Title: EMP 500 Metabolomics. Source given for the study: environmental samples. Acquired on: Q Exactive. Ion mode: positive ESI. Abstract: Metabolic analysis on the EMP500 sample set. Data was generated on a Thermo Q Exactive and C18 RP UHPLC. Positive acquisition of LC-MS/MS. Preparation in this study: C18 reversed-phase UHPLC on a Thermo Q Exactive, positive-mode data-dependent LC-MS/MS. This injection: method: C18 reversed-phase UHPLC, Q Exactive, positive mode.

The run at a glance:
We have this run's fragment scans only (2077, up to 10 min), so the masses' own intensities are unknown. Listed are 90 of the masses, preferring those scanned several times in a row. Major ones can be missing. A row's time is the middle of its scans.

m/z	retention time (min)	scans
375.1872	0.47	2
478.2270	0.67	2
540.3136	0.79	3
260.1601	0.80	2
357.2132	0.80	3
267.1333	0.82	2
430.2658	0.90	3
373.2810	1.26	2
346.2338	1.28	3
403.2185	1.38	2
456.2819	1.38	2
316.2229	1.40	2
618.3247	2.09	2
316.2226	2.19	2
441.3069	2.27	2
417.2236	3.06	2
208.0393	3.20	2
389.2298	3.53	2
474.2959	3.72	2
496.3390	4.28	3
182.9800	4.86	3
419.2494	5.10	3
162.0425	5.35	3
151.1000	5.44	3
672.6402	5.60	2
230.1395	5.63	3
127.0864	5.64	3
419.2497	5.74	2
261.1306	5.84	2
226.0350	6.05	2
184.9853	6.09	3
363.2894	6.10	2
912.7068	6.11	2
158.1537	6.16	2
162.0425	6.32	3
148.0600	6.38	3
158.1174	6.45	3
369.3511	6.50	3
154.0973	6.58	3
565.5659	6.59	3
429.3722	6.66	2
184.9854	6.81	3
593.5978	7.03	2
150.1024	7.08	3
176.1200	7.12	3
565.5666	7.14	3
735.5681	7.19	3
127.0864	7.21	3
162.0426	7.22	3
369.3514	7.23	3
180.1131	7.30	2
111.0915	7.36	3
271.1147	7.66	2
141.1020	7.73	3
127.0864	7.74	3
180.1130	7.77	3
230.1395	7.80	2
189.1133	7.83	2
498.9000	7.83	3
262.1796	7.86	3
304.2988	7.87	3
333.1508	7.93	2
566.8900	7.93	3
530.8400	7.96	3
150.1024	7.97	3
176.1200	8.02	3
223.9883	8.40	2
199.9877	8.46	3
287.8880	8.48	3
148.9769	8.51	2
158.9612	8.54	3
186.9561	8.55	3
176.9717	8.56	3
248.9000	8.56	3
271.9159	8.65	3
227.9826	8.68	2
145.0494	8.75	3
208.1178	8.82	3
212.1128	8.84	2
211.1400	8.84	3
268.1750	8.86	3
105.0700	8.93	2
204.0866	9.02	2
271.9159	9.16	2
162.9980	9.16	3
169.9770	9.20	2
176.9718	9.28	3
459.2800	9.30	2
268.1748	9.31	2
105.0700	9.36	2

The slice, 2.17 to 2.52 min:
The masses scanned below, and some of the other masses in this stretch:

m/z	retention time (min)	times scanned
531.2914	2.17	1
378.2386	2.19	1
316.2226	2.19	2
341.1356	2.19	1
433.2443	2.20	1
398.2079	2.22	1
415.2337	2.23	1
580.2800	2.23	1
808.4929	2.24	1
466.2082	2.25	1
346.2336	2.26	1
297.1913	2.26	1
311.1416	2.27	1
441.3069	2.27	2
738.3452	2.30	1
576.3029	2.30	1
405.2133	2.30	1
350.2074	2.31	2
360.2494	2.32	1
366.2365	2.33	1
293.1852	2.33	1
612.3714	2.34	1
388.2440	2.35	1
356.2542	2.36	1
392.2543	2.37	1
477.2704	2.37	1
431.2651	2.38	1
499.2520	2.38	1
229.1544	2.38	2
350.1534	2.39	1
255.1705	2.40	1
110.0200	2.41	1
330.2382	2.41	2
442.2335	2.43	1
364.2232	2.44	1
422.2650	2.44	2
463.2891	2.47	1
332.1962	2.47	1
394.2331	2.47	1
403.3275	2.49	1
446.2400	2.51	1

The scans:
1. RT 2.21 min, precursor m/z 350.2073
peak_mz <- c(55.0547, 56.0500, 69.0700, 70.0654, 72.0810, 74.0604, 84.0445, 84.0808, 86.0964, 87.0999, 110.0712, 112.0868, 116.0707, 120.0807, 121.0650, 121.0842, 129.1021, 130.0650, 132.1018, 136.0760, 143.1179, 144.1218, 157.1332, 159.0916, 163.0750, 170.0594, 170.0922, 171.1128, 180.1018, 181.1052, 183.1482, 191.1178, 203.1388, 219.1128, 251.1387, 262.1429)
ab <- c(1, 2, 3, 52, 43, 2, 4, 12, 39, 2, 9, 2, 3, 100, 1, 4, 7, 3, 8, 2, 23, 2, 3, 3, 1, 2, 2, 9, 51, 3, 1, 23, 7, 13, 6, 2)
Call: Tentatively Leu-Ala-Phe, CC(C)CC(N)C(=O)NC(C)C(=O)NC(Cc1ccccc1)C(=O)O or a related isomer (C18H27N3O4, [M+H]+). Estimated probability 0.51.
Fragment ions:
  70.0654: C4H8N+
  72.0810: C4H10N+
  84.0445: C4H6NO+
  84.0808: C5H10N+
  86.0964: C5H12N+
  110.0712: C5H8N3+
  120.0807: C8H10N+
  129.1021: C6H13N2O+
  132.1018: C6H14NO2+
  143.1179: C7H15N2O+
  171.1128: C8H15N2O2+ (C10H13NO2 lost)
  180.1018: C10H14NO2+ (C8H14N2O2 lost)
  191.1178: C11H15N2O+ (C7H13NO3 lost)
  203.1388: C9H19N2O3+ (C9H9NO lost)
  219.1128: C12H15N2O2+ (C6H13NO2 lost)
  251.1387: C13H19N2O3+ (C5H9NO lost)

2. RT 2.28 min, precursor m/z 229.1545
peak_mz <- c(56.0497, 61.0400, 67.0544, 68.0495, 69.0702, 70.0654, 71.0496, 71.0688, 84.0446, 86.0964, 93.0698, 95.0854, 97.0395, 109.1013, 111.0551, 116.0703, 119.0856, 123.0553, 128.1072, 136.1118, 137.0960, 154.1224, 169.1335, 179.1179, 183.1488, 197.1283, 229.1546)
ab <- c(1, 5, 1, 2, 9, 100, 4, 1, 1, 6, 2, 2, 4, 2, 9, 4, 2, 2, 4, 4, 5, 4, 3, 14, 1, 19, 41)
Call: Composition C11H21N2O3+; not identified further. Estimated probability 1.00. Class: Carboxylic acids and derivatives.
Fragment ions:
  69.0702: C5H9+ (C6H12N2O3 lost)
  70.0654: C4H8N+ (C7H13NO3 lost)
  86.0964: C5H12N+ (C6H9NO3 lost)
  111.0551: C5H7N2O+ (C6H14O2 lost)
  128.1072: C7H14NO+ (C4H7NO2 lost)
  136.1118: C9H14N+ (C2H7NO3 lost)
  137.0960: C9H13O+ (C2H8N2O2 lost)
  154.1224: C9H16NO+ (C2H5NO2 lost)
  179.1179: C10H15N2O+
  197.1283: C10H17N2O2+ (CH4O lost)
  229.1546: C11H21N2O3+ (precursor)

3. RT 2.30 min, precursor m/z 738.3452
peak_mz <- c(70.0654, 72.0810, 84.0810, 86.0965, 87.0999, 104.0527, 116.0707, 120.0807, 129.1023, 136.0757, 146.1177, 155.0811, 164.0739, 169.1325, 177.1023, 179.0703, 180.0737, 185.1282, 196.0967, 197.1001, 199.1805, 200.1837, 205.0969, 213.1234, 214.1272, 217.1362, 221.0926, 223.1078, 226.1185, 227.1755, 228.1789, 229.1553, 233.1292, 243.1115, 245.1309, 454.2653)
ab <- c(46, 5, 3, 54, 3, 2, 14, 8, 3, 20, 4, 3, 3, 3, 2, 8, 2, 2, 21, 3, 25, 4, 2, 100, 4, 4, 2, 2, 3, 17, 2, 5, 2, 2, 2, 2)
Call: Small ions: 136.0757 C8H10NO+, 120.0807 C8H10N+, 116.0707 C5H10NO2+, 86.0965 C5H12N+, 70.0654 C4H8N+.

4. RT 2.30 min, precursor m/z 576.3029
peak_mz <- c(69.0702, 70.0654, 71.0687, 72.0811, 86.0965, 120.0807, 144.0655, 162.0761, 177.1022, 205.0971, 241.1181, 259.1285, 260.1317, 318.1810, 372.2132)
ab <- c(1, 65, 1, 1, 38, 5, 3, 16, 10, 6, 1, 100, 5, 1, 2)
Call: Small ions: 86.0965 C5H12N+, 70.0654 C4H8N+.

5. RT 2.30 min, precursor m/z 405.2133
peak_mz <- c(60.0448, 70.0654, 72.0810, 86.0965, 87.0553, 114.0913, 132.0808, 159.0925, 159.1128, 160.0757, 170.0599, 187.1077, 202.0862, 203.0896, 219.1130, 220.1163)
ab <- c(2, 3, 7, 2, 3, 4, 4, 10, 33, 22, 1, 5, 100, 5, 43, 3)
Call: Tentatively CCC(C)C(NC(=O)C(Cc1c[nH]c2ccccc12)NC(=O)C(N)CO)C(=O)O or a related isomer (C20H28N4O5, [M+H]+). Estimated probability 0.50. Class: Carboxylic acids and derivatives. A better scan would help confirm this.
Fragment ions:
  72.0810: C4H10N+
  159.0925: C10H11N2+
  159.1128: C7H15N2O2+
  160.0757: C10H10NO+
  187.1077: C8H15N2O3+
  202.0862: C12H12NO2+
  219.1130: C12H15N2O2+ (C8H14N2O3 lost)
Candidates for C20H28N4O5 [M+H]+, with the chance of each:
  CCC(C)C(NC(=O)C(Cc1c[nH]c2ccccc12)NC(=O)C(N)CO)C(=O)O, p=0.11
  CC(C)CC(NC(=O)C(Cc1c[nH]c2ccccc12)NC(=O)C(N)CO)C(=O)O, p=0.08
  not listed, p=0.81

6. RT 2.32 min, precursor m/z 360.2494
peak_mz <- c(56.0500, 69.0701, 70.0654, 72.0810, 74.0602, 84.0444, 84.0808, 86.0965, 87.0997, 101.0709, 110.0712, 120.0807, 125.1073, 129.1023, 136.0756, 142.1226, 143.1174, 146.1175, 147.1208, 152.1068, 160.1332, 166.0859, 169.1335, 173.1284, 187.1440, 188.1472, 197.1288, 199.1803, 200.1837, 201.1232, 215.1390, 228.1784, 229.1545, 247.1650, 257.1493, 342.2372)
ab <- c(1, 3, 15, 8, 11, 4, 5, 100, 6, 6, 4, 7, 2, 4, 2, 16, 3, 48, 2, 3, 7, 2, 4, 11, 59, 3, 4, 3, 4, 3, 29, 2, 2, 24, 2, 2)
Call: Ion C17H34N3O5+, likely [M+H]+ of C17H33N3O5; structure open. Estimated probability 0.96. Class: Polypeptides.
Fragment ions:
  70.0654: C4H8N+
  72.0810: C4H10N+
  74.0602: C3H8NO+
  84.0808: C5H10N+
  86.0965: C5H12N+
  101.0709: C4H9N2O+
  110.0712: C5H8N3+
  120.0807: C8H10N+
  129.1023: C6H13N2O+
  142.1226: C8H16NO+
  146.1175: C7H16NO2+
  160.1332: C8H18NO2+
  173.1284: C8H17N2O2+ (C9H17NO3 lost)
  187.1440: C9H19N2O2+ (C8H15NO3 lost)
  197.1288: C10H17N2O2+ (C7H17NO3 lost)
  215.1390: C10H19N2O3+ (C7H15NO2 lost)
  247.1650: C11H23N2O4+ (C6H11NO lost)

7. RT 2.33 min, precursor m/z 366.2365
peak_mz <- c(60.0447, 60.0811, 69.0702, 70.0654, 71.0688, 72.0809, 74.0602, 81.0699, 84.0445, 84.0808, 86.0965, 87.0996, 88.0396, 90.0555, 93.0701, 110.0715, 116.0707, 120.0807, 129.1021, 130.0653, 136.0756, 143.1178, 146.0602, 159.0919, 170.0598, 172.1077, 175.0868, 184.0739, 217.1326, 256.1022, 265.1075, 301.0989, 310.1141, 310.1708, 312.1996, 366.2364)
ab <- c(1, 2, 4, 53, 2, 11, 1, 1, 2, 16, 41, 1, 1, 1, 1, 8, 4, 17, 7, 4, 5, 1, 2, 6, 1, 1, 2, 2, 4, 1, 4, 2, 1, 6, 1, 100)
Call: Best ion formula, uncertain: C17H33N3NaO4+. Another ion of the same compound would help confirm this. Estimated probability 0.54.
Fragment ions:
  69.0702: C5H9+
  70.0654: C4H8N+
  72.0809: C4H10N+
  84.0808: C5H10N+
  86.0965: C5H12N+
  110.0715: C5H8N3+
  116.0707: C5H10NO2+
  120.0807: C8H10N+
  129.1021: C6H13N2O+
  130.0653: C9H8N+
  136.0756: C8H10NO+
  159.0919: C10H11N2+
  366.2364: C17H33N3NaO4+ (precursor)

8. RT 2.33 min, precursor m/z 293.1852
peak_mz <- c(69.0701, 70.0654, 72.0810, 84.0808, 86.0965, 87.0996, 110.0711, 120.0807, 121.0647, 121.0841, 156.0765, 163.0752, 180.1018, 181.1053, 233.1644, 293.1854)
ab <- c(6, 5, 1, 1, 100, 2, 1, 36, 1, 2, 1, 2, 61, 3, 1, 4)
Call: Tentatively COC(=O)C(Cc1ccccc1)NC(=O)C(N)CC(C)C or a related isomer (C16H24N2O3, [M+H]+). Estimated probability 0.70. Class: Carboxylic acids and derivatives.
Fragment ions:
  69.0701: C5H9+
  70.0654: C4H8N+
  86.0965: C5H12N+
  120.0807: C8H10N+ (C8H15NO3 lost)
  180.1018: C10H14NO2+ (C6H11NO lost)
  293.1854: C16H25N2O3+ (precursor)

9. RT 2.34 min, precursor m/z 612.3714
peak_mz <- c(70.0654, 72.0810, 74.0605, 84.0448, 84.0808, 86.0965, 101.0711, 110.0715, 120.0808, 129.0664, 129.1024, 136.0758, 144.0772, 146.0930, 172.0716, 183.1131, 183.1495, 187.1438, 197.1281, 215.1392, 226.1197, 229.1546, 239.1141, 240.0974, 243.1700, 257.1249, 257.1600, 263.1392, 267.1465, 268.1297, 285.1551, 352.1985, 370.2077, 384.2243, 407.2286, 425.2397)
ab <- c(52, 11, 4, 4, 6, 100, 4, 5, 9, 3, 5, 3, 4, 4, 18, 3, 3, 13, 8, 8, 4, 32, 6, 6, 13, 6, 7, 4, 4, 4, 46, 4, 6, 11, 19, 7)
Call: Ion C28H50N7O8+, likely [M+H]+ of C28H49N7O8; structure open. Estimated probability 0.94.
Fragment ions:
  70.0654: C4H8N+
  72.0810: C4H10N+
  84.0808: C5H10N+
  86.0965: C5H12N+
  101.0711: C4H9N2O+
  110.0715: C5H8N3+
  120.0808: C8H10N+
  129.1024: C6H13N2O+
  172.0716: C6H10N3O3+
  187.1438: C9H19N2O2+
  197.1281: C10H17N2O2+
  215.1392: C10H19N2O3+
  229.1546: C11H21N2O3+
  239.1141: C10H15N4O3+
  240.0974: C10H14N3O4+
  243.1700: C12H23N2O3+
  257.1249: C10H17N4O4+
  257.1600: C11H21N4O3+
  370.2077: C16H28N5O5+
  384.2243: C17H30N5O5+
  407.2286: C20H31N4O5+
  425.2397: C20H33N4O6+ (C8H17N3O2 lost)

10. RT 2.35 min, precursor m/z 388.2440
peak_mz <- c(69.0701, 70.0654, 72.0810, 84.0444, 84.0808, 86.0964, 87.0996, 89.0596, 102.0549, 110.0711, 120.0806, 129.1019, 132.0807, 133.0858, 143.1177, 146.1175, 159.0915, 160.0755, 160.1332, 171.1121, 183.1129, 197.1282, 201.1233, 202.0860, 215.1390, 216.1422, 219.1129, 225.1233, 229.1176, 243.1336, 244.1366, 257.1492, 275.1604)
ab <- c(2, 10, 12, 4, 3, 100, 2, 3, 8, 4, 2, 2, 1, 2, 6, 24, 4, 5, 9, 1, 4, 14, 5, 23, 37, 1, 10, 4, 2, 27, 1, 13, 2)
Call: Ion C18H34N3O6+, likely [M+H]+ of C18H33N3O6; structure open. Estimated probability 0.96. Class: Polypeptides.
Fragment ions:
  70.0654: C4H8N+
  72.0810: C4H10N+
  86.0964: C5H12N+
  102.0549: C4H8NO2+
  110.0711: C5H8N3+
  143.1177: C7H15N2O+
  146.1175: C7H16NO2+
  160.0755: C10H10NO+
  160.1332: C8H18NO2+
  183.1129: C9H15N2O2+
  197.1282: C10H17N2O2+ (C8H17NO4 lost)
  201.1233: C9H17N2O3+ (C9H17NO3 lost)
  202.0860: C12H12NO2+
  215.1390: C10H19N2O3+ (C8H15NO3 lost)
  243.1336: C11H19N2O4+ (C7H15NO2 lost)
  257.1492: C12H21N2O4+ (C6H13NO2 lost)

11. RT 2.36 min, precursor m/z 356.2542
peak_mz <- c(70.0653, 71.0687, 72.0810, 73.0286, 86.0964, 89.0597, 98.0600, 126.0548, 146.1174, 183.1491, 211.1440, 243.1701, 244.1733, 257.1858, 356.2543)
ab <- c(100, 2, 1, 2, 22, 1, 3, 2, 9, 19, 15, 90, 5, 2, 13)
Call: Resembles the [M+H]+ spectrum of diprotin A (CCC(C)C(N)C(=O)N1CCCC1C(=O)NC(C(=O)O)C(C)CC, m/z 342.2387); the precursor differs by +CH2. (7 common, 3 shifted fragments) Likely C18H33N3O4, observed as [M+H]+. Likely change: one more CH2 (methylated form or homolog).
Fragment ions:
  70.0653: C4H8N+
  72.0810: C4H10N+
  86.0964: C5H12N+
  98.0600: C5H8NO+
  126.0548: C6H8NO2+
  146.1174: C7H16NO2+
  183.1491: C10H19N2O+ (C8H15NO3 lost)
  211.1440: C11H19N2O2+ (C7H15NO2 lost)
  243.1701: C12H23N2O3+ (C6H11NO lost)
  356.2543: C18H34N3O4+ (precursor)

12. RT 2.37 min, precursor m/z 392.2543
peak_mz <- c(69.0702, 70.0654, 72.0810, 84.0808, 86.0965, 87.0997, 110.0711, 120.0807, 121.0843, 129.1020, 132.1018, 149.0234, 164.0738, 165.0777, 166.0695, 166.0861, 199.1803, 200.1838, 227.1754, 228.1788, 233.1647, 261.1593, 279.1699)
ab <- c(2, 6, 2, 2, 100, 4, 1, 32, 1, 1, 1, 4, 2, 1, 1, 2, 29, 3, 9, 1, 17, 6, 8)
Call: Ion C21H34N3O4+, likely [M+H]+ of C21H33N3O4; structure open. Estimated probability 0.99. Class: Polypeptides.
Fragment ions:
  70.0654: C4H8N+
  86.0965: C5H12N+
  120.0807: C8H10N+
  149.0234: C8H5O3+
  199.1803: C11H23N2O+ (C10H11NO3 lost)
  227.1754: C12H23N2O2+ (C9H11NO2 lost)
  233.1647: C14H21N2O+ (C7H13NO3 lost)
  261.1593: C15H21N2O2+ (C6H13NO2 lost)
  279.1699: C15H23N2O3+ (C6H11NO lost)
Candidates for C21H33N3O4 [M+H]+, with the chance of each:
  Leu-Leu-Phe, CC(C)CC(N)C(=O)NC(CC(C)C)C(=O)NC(Cc1ccccc1)C(=O)O, p=0.14
  Ile-Leu-Phe, CCC(C)C(N)C(=O)NC(CC(C)C)C(=O)NC(Cc1ccccc1)C(=O)O, p=0.05
  Ile-Ile-Phe, CCC(C)C(N)C(=O)NC(C(=O)NC(Cc1ccccc1)C(=O)O)C(C)CC, p=0.04
  Leu-Ile-Phe, CCC(C)C(NC(=O)C(N)CC(C)C)C(=O)NC(Cc1ccccc1)C(=O)O, p=0.03
  not listed, p=0.74

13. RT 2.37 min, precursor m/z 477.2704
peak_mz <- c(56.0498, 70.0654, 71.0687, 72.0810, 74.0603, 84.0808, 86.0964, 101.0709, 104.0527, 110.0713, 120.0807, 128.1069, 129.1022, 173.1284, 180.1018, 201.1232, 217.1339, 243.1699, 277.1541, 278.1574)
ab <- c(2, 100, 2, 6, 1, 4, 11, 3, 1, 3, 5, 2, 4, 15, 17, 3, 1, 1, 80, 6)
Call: Best ion formula, uncertain: C24H37N4O6+. The call may need more than this one scan. Estimated probability 0.56.
Fragment ions:
  70.0654: C4H8N+
  72.0810: C4H10N+
  84.0808: C5H10N+
  86.0964: C5H12N+
  120.0807: C8H10N+
  173.1284: C8H17N2O2+
  180.1018: C10H14NO2+
  277.1541: C15H21N2O3+
Candidates for C24H36N4O6 [M+H]+, with the chance of each:
  CCC(C)C(NC(=O)C(N)C(C)O)C(=O)N1CCCC1C(=O)NC(Cc1ccccc1)C(=O)O (in silico), p=0.07
  CC(C)CC(NC(=O)C(N)C(C)O)C(=O)N1CCCC1C(=O)NC(Cc1ccccc1)C(=O)O (in silico), p=0.04
  not listed, p=0.89

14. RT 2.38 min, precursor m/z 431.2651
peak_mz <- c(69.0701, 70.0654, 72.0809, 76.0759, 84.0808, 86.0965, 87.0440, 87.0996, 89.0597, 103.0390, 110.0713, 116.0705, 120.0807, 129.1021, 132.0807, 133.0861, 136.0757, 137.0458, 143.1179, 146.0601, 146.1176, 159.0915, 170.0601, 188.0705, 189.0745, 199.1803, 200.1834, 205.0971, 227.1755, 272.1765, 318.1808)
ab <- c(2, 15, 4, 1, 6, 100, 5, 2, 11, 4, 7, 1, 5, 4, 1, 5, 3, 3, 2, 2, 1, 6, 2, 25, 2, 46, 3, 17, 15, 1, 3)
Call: Ion C23H35N4O4+, likely [M+H]+ of C23H34N4O4; structure open. Estimated probability 0.98. Class: Polypeptides.
Fragment ions:
  70.0654: C4H8N+
  84.0808: C5H10N+
  86.0965: C5H12N+
  87.0440: C4H7O2+
  110.0713: C5H8N3+
  120.0807: C8H10N+
  129.1021: C6H13N2O+
  159.0915: C10H11N2+
  188.0705: C11H10NO2+
  199.1803: C11H23N2O+
  205.0971: C11H13N2O2+
  227.1755: C12H23N2O2+
Candidates for C23H34N4O4 [M+H]+, with the chance of each:
  CC(C)CC(N)C(=O)NC(CC(C)C)C(=O)NC(Cc1c[nH]c2ccccc12)C(=O)O, p=0.17
  CCC(C)C(N)C(=O)NC(CC(C)C)C(=O)NC(Cc1c[nH]c2ccccc12)C(=O)O, p=0.12
  CCC(C)C(NC(=O)C(N)CC(C)C)C(=O)NC(Cc1c[nH]c2ccccc12)C(=O)O, p=0.10
  CCC(C)C(N)C(=O)NC(C(=O)NC(Cc1c[nH]c2ccccc12)C(=O)O)C(C)CC, p=0.08
  not listed, p=0.53

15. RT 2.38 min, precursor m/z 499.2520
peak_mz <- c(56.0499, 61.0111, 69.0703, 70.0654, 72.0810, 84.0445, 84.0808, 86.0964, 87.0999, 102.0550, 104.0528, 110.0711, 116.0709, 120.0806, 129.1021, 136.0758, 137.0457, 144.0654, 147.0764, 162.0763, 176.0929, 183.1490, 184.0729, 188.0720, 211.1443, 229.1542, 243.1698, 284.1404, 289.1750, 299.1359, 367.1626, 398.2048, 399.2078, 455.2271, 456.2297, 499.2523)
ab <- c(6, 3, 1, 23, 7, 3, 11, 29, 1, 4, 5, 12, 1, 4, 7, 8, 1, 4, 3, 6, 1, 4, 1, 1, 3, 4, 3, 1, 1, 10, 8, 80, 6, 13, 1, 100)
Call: Composition C24H36N4NaO6+; not identified further. Another ion of the same compound would help confirm this. Estimated probability 0.94.
Fragment ions:
  56.0499: C3H6N+
  70.0654: C4H8N+
  72.0810: C4H10N+
  84.0808: C5H10N+
  86.0964: C5H12N+
  102.0550: C4H8NO2+
  110.0711: C5H8N3+
  120.0806: C8H10N+
  129.1021: C6H13N2O+
  136.0758: C8H10NO+
  144.0654: C6H10NO3+
  162.0763: C6H12NO4+
  183.1490: C10H19N2O+
  229.1542: C11H21N2O3+
  398.2048: C20H29N3NaO4+ (C4H7NO2 lost)
  499.2523: C24H36N4NaO6+ (precursor)

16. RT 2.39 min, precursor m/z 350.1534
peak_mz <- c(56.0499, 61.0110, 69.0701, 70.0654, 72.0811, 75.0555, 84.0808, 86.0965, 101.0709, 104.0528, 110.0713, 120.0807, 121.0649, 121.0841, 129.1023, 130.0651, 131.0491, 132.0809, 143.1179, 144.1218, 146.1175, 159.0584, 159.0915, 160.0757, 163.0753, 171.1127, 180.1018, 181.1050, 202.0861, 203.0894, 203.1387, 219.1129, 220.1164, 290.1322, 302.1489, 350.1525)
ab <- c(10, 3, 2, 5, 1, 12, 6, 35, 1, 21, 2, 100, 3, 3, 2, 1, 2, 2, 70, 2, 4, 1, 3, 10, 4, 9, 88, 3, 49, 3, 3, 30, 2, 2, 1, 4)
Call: Candidate ion formulas, none certain: C17H24N3O3S+, score 0.46. Small ions: 171.1127 C8H15N2O2+, 143.1179 C7H15N2O+, 120.0807 C8H10N+, 86.0965 C5H12N+, 84.0808 C5H10N+, 75.0555 C2H7N2O+, 70.0654 C4H8N+, 56.0499 C3H6N+.

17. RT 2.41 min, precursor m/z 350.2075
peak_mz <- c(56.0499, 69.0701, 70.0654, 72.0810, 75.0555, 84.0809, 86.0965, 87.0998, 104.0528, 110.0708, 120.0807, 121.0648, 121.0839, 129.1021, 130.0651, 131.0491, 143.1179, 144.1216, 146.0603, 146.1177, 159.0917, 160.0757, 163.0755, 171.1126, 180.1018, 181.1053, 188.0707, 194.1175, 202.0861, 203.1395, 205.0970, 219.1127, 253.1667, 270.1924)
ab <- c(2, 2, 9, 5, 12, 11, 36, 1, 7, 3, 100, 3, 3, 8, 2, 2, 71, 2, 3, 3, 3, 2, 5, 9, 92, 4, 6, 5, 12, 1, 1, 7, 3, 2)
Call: Ion C18H28N3O4+, likely [M+H]+ of C18H27N3O4; structure open. Estimated probability 0.95.
Fragment ions:
  70.0654: C4H8N+
  72.0810: C4H10N+
  75.0555: C2H7N2O+
  84.0809: C5H10N+
  86.0965: C5H12N+
  120.0807: C8H10N+
  129.1021: C6H13N2O+
  143.1179: C7H15N2O+
  163.0755: C10H11O2+ (C8H17N3O2 lost)
  171.1126: C8H15N2O2+ (C10H13NO2 lost)
  180.1018: C10H14NO2+ (C8H14N2O2 lost)
  188.0707: C11H10NO2+ (C7H18N2O2 lost)
  194.1175: C11H16NO2+ (C7H12N2O2 lost)
  202.0861: C12H12NO2+ (C6H16N2O2 lost)
  219.1127: C12H15N2O2+ (C6H13NO2 lost)

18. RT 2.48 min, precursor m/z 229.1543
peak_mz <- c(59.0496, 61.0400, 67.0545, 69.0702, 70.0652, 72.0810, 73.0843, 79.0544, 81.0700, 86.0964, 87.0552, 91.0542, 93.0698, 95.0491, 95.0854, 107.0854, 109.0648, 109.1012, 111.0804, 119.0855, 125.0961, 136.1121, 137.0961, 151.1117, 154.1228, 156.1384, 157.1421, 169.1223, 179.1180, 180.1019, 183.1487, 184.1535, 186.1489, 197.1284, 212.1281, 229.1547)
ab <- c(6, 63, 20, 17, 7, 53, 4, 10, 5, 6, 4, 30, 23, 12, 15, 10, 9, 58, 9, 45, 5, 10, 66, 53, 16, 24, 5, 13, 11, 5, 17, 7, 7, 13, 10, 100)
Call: Ion C11H21N2O3+, likely [M+H]+ of C11H20N2O3; structure open. Estimated probability 0.95.
Fragment ions:
  59.0496: C3H7O+ (C8H14N2O2 lost)
  67.0545: C5H7+ (C6H14N2O3 lost)
  69.0702: C5H9+ (C6H12N2O3 lost)
  70.0652: C4H8N+ (C7H13NO3 lost)
  72.0810: C4H10N+ (C7H11NO3 lost)
  79.0544: C6H7+ (C5H14N2O3 lost)
  81.0700: C6H9+ (C5H12N2O3 lost)
  86.0964: C5H12N+ (C6H9NO3 lost)
  87.0552: C3H7N2O+ (C8H14O2 lost)
  91.0542: C7H7+
  93.0698: C7H9+ (C4H12N2O3 lost)
  95.0491: C6H7O+ (C5H14N2O2 lost)
  95.0854: C7H11+ (C4H10N2O3 lost)
  107.0854: C8H11+ (C3H10N2O3 lost)
  109.0648: C7H9O+ (C4H12N2O2 lost)
  109.1012: C8H13+ (C3H8N2O3 lost)
  111.0804: C7H11O+ (C4H10N2O2 lost)
  119.0855: C9H11+
  125.0961: C8H13O+ (C3H8N2O2 lost)
  136.1121: C9H14N+ (C2H7NO3 lost)
  137.0961: C9H13O+ (C2H8N2O2 lost)
  151.1117: C10H15O+ (CH6N2O2 lost)
  154.1228: C9H16NO+ (C2H5NO2 lost)
  156.1384: C9H18NO+ (C2H3NO2 lost)
  169.1223: C10H17O2+ (CH4N2O lost)
  179.1180: C10H15N2O+
  180.1019: C10H14NO2+
  183.1487: C10H19N2O+ (CH2O2 lost)
  186.1489: C10H20NO2+ (HNCO lost)
  197.1284: C10H17N2O2+ (CH4O lost)
  212.1281: C11H18NO3+ (NH3 lost)
  229.1547: C11H21N2O3+ (precursor)
Candidates for C11H20N2O3 [M+H]+, with the chance of each:
  Desthiobiotin methyl ester, COC(=O)CCCCCC1NC(=O)NC1C, p=0.18
  COC12CCC(C(NC(N)=O)C1O)C2(C)C (in silico), p=0.03
  not listed, p=0.79

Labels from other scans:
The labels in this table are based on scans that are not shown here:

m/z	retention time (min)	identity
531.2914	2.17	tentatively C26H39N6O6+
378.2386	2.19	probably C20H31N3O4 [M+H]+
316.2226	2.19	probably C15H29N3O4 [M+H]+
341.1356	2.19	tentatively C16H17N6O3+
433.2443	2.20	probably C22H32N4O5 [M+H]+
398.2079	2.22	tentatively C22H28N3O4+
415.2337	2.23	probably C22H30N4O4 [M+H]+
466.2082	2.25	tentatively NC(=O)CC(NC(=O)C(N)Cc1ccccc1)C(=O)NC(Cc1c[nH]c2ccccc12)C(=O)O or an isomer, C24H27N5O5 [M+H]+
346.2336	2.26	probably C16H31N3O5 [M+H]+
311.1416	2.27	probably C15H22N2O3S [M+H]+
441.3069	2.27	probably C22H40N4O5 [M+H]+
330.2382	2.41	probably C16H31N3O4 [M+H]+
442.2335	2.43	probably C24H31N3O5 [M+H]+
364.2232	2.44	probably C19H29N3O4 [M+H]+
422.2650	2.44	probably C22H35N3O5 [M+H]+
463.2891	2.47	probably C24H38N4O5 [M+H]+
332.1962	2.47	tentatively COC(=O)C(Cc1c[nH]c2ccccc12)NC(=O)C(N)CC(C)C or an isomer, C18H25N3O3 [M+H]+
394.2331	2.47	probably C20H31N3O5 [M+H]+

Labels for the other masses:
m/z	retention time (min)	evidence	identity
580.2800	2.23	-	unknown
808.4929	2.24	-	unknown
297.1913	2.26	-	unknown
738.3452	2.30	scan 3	unknown
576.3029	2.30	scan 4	unknown
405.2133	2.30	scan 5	tentatively CCC(C)C(NC(=O)C(Cc1c[nH]c2ccccc12)NC(=O)C(N)CO)C(=O)O or an isomer, C20H28N4O5 [M+H]+
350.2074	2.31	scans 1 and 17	tentatively Leu-Ala-Phe or an isomer, C18H27N3O4 [M+H]+
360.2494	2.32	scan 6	probably C17H33N3O5 [M+H]+
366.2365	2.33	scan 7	tentatively C17H33N3NaO4+
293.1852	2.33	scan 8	tentatively COC(=O)C(Cc1ccccc1)NC(=O)C(N)CC(C)C or an isomer, C16H24N2O3 [M+H]+
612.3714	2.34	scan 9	probably C28H49N7O8 [M+H]+
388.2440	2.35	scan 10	probably C18H33N3O6 [M+H]+
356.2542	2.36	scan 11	probably C18H33N3O4 [M+H]+
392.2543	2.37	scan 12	probably C21H33N3O4 [M+H]+
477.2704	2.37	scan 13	tentatively C24H37N4O6+
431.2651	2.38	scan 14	probably C23H34N4O4 [M+H]+
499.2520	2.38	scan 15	probably C24H36N4NaO6+
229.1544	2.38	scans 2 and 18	probably C11H20N2O3 [M+H]+
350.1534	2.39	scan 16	unknown
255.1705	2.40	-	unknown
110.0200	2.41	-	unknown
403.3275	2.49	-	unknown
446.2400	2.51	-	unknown